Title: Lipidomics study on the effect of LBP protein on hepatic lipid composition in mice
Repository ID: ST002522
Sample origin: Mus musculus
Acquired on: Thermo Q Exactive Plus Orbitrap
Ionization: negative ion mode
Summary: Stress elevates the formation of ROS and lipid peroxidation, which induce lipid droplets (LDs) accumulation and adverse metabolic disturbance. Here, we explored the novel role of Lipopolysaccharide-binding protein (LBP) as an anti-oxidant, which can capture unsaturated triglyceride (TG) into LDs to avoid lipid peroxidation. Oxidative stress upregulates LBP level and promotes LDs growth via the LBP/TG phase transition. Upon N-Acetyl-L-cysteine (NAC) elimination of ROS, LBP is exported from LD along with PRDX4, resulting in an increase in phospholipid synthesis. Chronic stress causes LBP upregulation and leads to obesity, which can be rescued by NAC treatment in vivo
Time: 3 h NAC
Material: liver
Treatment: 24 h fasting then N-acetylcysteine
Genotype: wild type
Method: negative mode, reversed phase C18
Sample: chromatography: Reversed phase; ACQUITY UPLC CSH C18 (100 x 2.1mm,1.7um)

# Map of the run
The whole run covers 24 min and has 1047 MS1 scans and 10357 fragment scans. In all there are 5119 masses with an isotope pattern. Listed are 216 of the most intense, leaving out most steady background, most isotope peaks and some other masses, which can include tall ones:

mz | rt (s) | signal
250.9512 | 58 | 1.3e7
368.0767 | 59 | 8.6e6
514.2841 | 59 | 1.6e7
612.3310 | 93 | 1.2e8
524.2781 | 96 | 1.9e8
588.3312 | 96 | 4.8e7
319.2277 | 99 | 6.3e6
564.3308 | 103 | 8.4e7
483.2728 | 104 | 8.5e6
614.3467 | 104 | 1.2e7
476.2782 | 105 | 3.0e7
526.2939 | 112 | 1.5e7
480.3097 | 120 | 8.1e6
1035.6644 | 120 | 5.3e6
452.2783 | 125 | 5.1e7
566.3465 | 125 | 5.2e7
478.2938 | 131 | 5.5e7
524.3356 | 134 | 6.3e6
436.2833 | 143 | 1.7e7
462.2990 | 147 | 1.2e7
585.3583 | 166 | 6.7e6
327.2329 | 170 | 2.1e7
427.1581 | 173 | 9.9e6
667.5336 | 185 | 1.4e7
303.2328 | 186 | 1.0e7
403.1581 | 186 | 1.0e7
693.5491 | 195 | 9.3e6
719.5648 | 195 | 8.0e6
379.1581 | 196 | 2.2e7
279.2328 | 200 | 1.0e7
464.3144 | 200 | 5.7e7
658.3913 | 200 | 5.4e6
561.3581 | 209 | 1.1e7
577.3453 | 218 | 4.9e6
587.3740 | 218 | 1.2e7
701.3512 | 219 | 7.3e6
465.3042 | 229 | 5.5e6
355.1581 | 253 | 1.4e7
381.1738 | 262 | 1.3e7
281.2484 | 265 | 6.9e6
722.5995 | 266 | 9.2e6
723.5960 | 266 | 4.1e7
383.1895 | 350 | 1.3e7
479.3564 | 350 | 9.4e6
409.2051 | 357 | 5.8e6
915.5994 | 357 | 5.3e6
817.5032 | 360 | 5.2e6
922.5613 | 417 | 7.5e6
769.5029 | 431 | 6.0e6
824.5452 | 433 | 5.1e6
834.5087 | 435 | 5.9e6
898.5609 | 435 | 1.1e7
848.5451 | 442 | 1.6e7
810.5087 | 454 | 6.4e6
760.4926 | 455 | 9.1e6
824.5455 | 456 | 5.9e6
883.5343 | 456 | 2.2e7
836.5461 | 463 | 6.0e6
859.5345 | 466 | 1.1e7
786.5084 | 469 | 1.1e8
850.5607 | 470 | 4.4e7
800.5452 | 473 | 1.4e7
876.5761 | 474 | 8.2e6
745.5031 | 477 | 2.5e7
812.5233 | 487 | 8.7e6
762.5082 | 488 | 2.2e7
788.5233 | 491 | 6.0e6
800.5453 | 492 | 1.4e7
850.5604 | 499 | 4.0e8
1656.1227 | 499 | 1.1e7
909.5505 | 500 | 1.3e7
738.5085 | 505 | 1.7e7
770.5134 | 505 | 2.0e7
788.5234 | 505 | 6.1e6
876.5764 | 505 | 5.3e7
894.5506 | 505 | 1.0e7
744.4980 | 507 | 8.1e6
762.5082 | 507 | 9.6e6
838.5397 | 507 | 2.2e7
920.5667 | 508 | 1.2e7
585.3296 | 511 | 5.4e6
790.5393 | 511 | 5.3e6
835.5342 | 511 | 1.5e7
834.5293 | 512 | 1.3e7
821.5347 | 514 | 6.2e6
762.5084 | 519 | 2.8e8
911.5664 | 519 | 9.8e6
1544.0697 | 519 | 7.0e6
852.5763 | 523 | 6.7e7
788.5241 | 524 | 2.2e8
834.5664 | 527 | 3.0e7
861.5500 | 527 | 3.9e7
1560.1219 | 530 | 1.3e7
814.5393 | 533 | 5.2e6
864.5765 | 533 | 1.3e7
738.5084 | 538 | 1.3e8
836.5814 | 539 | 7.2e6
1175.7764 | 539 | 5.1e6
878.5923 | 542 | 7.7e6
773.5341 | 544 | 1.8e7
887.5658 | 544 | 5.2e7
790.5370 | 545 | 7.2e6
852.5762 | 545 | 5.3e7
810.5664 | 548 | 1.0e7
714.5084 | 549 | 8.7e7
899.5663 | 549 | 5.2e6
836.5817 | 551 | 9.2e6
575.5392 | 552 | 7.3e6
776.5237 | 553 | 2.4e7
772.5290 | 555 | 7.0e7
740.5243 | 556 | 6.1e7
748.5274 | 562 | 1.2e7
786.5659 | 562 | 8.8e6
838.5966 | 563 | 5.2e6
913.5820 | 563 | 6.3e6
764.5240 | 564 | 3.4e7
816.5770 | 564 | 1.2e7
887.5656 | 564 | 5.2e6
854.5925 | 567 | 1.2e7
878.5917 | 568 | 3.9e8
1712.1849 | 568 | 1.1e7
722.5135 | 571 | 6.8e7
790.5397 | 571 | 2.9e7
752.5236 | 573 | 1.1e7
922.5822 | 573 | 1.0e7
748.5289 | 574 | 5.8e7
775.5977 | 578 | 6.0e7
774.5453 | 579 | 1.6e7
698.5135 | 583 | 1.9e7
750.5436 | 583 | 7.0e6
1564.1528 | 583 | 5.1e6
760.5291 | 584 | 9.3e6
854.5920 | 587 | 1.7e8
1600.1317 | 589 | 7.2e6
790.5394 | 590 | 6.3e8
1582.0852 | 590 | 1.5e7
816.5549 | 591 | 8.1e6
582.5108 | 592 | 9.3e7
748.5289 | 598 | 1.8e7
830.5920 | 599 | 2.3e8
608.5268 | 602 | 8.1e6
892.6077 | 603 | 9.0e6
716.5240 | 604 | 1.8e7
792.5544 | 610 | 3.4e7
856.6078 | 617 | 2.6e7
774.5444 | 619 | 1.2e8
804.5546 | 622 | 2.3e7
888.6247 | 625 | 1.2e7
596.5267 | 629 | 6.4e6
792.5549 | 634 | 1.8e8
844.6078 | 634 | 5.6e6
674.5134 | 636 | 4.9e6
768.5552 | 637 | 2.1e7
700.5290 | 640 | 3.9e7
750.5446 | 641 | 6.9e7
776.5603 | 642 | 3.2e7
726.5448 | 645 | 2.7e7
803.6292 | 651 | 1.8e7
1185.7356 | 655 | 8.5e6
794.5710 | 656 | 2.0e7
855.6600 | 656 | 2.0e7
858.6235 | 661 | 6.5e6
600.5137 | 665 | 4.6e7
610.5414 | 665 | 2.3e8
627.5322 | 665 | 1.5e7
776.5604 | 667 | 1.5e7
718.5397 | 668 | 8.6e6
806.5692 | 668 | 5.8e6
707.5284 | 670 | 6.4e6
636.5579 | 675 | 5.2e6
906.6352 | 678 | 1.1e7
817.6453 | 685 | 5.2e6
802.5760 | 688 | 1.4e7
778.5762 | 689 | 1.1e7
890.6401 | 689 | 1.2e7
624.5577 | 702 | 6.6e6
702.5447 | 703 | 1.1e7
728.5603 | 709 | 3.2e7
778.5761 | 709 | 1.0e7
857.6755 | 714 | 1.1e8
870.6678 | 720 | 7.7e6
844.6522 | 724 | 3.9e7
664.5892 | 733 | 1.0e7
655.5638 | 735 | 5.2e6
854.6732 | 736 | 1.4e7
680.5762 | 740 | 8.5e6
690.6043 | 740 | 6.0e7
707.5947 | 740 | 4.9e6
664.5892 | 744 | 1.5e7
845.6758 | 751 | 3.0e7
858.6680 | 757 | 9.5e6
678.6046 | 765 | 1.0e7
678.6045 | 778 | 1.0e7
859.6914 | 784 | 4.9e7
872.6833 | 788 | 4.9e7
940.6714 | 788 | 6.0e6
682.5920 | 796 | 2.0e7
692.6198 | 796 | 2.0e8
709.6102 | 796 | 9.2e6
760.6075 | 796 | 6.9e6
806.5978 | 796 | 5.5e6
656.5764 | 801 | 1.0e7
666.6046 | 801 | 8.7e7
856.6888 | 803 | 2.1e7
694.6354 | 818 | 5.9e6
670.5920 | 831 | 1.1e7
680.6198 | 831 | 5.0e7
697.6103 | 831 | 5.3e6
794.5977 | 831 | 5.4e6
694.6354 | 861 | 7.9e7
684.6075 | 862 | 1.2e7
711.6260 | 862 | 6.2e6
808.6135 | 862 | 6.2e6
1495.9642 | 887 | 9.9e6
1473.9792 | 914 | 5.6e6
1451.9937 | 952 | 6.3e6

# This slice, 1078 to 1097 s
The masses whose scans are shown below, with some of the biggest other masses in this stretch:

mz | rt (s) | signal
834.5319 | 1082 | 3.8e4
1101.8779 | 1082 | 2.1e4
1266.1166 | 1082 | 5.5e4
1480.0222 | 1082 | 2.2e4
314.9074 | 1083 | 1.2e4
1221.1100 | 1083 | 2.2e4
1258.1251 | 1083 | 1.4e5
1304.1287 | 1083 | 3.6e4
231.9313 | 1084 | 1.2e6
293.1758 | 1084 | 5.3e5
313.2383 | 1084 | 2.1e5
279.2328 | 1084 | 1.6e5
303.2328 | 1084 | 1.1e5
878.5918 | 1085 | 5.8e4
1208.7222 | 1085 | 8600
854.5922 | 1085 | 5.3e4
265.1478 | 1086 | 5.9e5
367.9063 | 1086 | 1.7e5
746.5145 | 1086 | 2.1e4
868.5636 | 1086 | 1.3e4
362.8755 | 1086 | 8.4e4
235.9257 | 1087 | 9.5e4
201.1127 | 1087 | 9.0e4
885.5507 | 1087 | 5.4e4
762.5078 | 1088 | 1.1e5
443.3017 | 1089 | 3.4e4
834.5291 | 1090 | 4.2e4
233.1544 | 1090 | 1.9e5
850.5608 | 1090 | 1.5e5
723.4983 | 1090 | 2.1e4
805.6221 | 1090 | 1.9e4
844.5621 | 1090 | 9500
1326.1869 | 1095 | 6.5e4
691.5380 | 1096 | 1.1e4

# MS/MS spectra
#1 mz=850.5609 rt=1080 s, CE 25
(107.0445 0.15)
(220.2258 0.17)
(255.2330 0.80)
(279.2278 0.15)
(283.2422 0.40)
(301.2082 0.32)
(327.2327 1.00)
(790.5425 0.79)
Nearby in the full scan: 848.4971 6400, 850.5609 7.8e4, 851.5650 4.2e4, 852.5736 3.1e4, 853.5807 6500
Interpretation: [M+HCOO]- of PC 16:0_22:6, C46H80NO8P (rule-based lipid annotation). Chain lengths come from the fragments; sn-positions and double-bond positions are open.
Annotated peaks: 327.2327 C22H31O2-; 283.2422 C21H31-; 255.2330 C16H31O2-

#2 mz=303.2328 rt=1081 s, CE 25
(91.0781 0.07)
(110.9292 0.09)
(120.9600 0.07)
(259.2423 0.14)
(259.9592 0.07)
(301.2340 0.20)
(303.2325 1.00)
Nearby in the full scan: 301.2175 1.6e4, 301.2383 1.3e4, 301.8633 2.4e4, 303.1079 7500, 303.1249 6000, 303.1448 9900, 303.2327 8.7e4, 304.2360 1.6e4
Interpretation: Best ion formula, uncertain: C20H31O2-. A better scan would help confirm this.

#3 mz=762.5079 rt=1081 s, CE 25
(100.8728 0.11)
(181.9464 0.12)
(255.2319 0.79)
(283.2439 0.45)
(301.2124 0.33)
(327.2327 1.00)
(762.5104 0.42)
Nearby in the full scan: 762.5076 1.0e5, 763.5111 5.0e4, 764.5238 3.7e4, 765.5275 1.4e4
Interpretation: Ion C43H73NO8P-, likely [M-H]- of C43H74NO8P; structure open. Likely class: Glycerophospholipids.
Annotated peaks: 762.5104 precursor; 327.2327 C22H31O2-; 255.2319 C16H31O2-

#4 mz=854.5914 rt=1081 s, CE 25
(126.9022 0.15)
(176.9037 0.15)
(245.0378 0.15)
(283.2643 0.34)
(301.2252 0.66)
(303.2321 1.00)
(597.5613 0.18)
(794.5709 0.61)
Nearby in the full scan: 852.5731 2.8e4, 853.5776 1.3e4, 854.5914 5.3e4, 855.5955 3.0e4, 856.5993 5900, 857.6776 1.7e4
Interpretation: Level 3: PC 18:0_20:4 | C46H84NO8P | [M+HCOO]-. Double-bond positions are not determined.
Annotated peaks: 794.5709 C45H81NO8P- (C2H4O2 lost); 597.5613 C41H73O2-; 303.2321 C20H31O2-; 283.2643 C18H35O2-; 245.0378 C13H10O3P-

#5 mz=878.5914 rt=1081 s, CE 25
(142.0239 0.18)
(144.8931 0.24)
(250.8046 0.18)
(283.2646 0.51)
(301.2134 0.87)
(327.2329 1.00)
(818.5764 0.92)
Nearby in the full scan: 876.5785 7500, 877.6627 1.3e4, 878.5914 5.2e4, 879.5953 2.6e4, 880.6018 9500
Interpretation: Ion C49H85NO10P-, likely [M+HCOO]- of C48H84NO8P; structure open.

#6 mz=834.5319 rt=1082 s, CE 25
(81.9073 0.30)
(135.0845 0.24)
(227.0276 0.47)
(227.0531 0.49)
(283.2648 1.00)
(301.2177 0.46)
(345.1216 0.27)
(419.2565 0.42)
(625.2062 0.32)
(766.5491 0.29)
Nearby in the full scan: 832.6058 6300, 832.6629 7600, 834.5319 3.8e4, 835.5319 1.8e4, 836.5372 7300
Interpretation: Ion formula C46H77NO10P-; adduct and structure open. Likely class: Glycerophospholipids. A better scan would help confirm this.
Annotated peaks: 419.2565 C21H40O6P-; 345.1216 C18H19NO6-•; 301.2177 C20H29O2-; 283.2648 C18H35O2-

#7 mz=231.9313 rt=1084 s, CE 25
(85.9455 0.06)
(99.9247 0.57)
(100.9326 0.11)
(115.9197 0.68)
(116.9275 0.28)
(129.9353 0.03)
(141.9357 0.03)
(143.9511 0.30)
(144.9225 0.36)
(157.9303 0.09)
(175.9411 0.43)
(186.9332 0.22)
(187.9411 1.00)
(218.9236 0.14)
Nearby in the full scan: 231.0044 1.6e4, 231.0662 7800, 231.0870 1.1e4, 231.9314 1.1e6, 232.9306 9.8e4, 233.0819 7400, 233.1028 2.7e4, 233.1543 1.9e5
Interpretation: Likely inorganic or metal-containing ion.

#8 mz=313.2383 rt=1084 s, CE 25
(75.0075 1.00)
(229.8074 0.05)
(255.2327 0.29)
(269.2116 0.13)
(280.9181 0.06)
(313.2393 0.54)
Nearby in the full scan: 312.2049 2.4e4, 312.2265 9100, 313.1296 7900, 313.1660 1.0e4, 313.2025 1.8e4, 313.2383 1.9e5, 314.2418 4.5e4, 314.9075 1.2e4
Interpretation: Ion C18H33O4-, likely [M-H]- of C18H34O4; structure open.

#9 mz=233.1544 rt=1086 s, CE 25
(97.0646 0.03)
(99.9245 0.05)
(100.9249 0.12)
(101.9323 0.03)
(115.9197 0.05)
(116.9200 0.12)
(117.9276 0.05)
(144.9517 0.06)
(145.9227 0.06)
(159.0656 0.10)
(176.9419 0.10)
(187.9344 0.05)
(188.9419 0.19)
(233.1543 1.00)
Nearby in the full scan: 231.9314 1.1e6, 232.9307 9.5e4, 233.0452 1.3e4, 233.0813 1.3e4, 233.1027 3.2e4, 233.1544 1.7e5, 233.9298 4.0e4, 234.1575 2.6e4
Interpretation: Likely inorganic or metal-containing ion. A better scan would help confirm this.

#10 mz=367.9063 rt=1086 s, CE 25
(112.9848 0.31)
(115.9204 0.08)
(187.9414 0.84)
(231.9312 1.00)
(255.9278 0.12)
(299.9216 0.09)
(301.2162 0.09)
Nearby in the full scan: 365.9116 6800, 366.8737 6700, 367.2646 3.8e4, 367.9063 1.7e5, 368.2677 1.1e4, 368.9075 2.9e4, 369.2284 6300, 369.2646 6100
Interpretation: Likely inorganic or metal-containing ion.

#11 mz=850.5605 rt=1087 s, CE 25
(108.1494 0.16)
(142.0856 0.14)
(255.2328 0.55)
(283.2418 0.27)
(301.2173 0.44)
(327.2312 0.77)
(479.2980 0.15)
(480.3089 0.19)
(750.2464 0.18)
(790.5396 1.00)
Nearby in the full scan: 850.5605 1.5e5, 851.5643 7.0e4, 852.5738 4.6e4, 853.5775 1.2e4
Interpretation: phosphatidylcholine; PC 16:0_22:6; C46H80NO8P; [M+HCOO]-.
Annotated peaks: 790.5396 C45H77NO8P- (C2H4O2 lost); 480.3089 C23H47NO7P-; 327.2312 C15H36O5P-; 301.2173 C20H29O2-; 255.2328 C16H31O2-

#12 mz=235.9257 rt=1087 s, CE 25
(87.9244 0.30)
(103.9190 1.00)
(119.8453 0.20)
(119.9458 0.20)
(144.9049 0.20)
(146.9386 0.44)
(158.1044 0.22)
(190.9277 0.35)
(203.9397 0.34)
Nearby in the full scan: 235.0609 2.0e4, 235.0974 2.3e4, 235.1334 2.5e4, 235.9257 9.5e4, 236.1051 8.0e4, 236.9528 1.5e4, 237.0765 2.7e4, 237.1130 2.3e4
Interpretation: Likely inorganic or metal-containing ion.

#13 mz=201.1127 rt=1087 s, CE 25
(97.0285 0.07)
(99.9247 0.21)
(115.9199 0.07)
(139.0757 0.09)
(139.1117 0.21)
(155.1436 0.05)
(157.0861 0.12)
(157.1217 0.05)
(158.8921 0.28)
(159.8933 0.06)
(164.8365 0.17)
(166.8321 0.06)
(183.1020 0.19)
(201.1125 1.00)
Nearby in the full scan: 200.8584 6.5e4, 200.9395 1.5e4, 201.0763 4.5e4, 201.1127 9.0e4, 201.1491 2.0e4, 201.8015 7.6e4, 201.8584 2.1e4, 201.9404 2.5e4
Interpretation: Ion C10H17O4-, likely [M-H]- of C10H18O4; structure open. The spectrum may be mixed.

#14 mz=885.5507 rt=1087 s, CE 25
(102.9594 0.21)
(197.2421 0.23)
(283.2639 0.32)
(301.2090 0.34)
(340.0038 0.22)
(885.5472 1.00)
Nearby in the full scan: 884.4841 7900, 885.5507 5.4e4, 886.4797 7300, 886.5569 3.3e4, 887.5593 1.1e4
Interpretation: Best ion formula, uncertain: C47H82O13P-.
Annotated peaks: 885.5472 precursor; 283.2639 C18H35O2-; 102.9594 C2O3P-

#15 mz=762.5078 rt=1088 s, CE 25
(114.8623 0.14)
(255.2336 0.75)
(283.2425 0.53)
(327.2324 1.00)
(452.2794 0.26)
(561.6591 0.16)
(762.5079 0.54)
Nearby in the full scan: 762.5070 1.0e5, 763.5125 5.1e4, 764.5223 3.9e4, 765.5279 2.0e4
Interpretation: Ion C43H73NO8P-, likely [M-H]- of C43H74NO8P; structure open. Likely class: Glycerophospholipids.
Annotated peaks: 762.5079 precursor; 452.2794 C28H38NO4-; 327.2324 C22H31O2-; 283.2425 C21H31-; 255.2336 C16H31O2-

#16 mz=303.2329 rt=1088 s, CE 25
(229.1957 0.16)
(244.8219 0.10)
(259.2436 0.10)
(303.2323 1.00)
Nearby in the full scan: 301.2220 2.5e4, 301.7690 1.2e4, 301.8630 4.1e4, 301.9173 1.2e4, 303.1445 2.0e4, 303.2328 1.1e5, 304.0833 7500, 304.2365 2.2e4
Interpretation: Ion formula C20H31O2-; adduct and structure open. May be an in-source fragment.
Annotated peaks: 303.2323 precursor; 259.2436 C19H31- (CO2 lost); 229.1957 C17H25- (C3H6O2 lost)

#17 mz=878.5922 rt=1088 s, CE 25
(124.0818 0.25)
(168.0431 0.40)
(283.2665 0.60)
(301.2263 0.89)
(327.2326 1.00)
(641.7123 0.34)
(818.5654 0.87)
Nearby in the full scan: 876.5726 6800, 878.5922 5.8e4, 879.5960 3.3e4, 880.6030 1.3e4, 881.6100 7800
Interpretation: Ion C49H85NO10P-, likely [M+HCOO]- of C48H84NO8P; structure open. Likely class: Glycerophospholipids. A better scan would help confirm this.
Annotated peaks: 327.2326 C22H31O2-; 168.0431 C4H11NO4P-

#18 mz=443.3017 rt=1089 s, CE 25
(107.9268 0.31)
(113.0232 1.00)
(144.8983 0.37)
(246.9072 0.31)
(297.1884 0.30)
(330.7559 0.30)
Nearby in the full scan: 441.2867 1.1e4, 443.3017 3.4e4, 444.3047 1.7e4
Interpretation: Best ion formula, uncertain: C24H43O7-. A better scan would help confirm this. Some main peaks are unassigned, so the spectrum may be mixed.

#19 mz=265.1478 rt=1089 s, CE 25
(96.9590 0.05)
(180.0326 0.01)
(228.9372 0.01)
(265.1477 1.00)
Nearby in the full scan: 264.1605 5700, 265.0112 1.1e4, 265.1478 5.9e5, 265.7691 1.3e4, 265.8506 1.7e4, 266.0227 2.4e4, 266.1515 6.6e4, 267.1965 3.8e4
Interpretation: Best ion formula, uncertain: C12H25O4S-.

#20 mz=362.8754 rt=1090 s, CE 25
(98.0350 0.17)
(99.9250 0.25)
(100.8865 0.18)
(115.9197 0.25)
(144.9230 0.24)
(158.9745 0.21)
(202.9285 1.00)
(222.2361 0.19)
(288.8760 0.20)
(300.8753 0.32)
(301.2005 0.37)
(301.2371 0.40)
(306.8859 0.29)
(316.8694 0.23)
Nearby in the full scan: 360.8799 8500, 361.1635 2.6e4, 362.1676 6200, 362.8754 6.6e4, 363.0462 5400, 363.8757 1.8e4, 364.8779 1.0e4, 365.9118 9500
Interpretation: Likely inorganic or metal-containing ion.

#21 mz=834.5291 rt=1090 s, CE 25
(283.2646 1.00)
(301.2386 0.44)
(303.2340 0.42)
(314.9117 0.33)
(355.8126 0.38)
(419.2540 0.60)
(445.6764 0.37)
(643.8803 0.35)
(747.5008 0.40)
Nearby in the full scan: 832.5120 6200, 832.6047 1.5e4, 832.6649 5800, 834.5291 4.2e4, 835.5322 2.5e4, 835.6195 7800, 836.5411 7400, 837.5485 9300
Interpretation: Ion formula C46H77NO10P-; adduct and structure open.

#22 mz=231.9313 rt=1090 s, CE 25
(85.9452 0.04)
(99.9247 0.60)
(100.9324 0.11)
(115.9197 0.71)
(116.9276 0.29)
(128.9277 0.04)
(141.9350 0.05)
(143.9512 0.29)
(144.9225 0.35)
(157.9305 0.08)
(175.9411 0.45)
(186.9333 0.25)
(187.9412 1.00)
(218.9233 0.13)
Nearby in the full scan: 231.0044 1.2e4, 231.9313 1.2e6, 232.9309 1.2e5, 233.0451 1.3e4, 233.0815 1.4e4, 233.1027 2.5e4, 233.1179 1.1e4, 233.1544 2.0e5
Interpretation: Likely inorganic or metal-containing ion.

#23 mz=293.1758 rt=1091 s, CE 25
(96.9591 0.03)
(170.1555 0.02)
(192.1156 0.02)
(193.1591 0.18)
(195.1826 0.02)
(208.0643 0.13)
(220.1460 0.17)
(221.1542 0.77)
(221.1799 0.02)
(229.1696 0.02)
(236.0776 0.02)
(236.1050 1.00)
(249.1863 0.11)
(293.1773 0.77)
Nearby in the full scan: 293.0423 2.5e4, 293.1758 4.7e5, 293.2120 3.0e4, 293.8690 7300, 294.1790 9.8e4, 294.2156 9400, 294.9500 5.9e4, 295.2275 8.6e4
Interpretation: Formula candidates: C17H25O4-, score 0.93. Assuming C17H25O4-: fragment formulas: 249.1863 C16H25O2-, 221.1542 C14H21O2-, 193.1591 C13H21O-. Losses from the precursor: CO2 to 249.1863.

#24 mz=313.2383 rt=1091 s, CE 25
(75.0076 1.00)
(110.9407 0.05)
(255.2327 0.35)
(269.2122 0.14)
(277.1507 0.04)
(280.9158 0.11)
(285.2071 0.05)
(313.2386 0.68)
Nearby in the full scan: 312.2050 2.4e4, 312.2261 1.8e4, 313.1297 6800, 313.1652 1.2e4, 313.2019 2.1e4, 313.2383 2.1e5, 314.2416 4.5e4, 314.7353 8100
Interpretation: Ion C18H33O4-, likely [M-H]- of C18H34O4; structure open.

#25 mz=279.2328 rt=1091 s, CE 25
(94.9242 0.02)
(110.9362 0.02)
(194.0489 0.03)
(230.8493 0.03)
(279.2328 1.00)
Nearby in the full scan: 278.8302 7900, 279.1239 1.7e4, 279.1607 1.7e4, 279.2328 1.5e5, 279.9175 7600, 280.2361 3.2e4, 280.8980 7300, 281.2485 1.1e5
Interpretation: Ion formula C18H31O2-; adduct and structure open. May be an in-source fragment.

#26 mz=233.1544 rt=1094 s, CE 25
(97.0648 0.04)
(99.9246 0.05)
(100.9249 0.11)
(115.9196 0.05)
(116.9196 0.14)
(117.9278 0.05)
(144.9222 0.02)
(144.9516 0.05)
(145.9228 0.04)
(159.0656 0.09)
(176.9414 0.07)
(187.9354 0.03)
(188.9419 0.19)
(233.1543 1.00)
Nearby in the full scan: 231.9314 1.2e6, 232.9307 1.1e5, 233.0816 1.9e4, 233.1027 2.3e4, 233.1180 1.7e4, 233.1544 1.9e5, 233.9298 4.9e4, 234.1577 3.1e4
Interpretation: Likely inorganic or metal-containing ion. A better scan would help confirm this. The spectrum may be mixed.

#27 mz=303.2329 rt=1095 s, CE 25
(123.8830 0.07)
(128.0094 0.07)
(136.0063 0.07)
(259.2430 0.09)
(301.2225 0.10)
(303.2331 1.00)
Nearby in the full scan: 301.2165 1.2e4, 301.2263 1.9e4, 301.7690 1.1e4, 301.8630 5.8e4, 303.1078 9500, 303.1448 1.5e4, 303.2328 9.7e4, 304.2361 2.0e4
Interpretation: Best ion formula, uncertain: C20H31O2-. May be an in-source fragment.

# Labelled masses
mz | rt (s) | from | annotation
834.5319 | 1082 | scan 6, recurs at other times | probably C46H77NO10P- (perhaps background, or a peak's tail)
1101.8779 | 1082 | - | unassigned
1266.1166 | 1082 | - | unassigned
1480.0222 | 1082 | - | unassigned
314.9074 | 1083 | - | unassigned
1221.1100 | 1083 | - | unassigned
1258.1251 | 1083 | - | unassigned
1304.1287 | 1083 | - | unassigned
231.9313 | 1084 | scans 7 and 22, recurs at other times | probably an inorganic or metal-containing ion (perhaps background, or a peak's tail)
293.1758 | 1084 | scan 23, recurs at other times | unassigned (perhaps background, or a peak's tail)
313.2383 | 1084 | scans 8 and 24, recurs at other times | probably C18H34O4 [M-H]- (perhaps background, or a peak's tail)
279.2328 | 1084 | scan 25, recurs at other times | probably C18H31O2- (perhaps background, or a peak's tail)
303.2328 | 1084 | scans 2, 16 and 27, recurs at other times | tentatively C20H31O2- (perhaps background, or a peak's tail)
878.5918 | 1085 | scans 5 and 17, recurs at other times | probably C48H84NO8P [M+HCOO]- (perhaps background, or a peak's tail)
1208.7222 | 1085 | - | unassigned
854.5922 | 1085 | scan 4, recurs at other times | PC 18:0_20:4, C46H84NO8P [M+HCOO]- (perhaps background, or a peak's tail)
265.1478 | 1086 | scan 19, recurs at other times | tentatively C12H25O4S- (perhaps background, or a peak's tail)
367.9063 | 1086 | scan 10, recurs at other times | probably an inorganic or metal-containing ion (perhaps background, or a peak's tail)
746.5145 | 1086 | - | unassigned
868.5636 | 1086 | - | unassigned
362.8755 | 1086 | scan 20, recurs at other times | probably an inorganic or metal-containing ion (perhaps background, or a peak's tail)
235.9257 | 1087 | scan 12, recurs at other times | probably an inorganic or metal-containing ion (perhaps background, or a peak's tail)
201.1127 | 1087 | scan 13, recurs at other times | probably C10H18O4 [M-H]- (the spectrum may be mixed) (perhaps background, or a peak's tail)
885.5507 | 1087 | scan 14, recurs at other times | tentatively C47H82O13P- (perhaps background, or a peak's tail)
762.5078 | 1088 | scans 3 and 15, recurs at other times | probably C43H74NO8P [M-H]- (perhaps background, or a peak's tail)
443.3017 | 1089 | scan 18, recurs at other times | tentatively C24H43O7- (the spectrum may be mixed) (perhaps background, or a peak's tail)
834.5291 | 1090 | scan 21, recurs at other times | probably C46H77NO10P- (perhaps background, or a peak's tail)
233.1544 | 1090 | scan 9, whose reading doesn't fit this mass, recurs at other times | unassigned (perhaps background, or a peak's tail)
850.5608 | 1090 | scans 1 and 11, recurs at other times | PC 16:0_22:6, C46H80NO8P [M+HCOO]- (perhaps background, or a peak's tail)
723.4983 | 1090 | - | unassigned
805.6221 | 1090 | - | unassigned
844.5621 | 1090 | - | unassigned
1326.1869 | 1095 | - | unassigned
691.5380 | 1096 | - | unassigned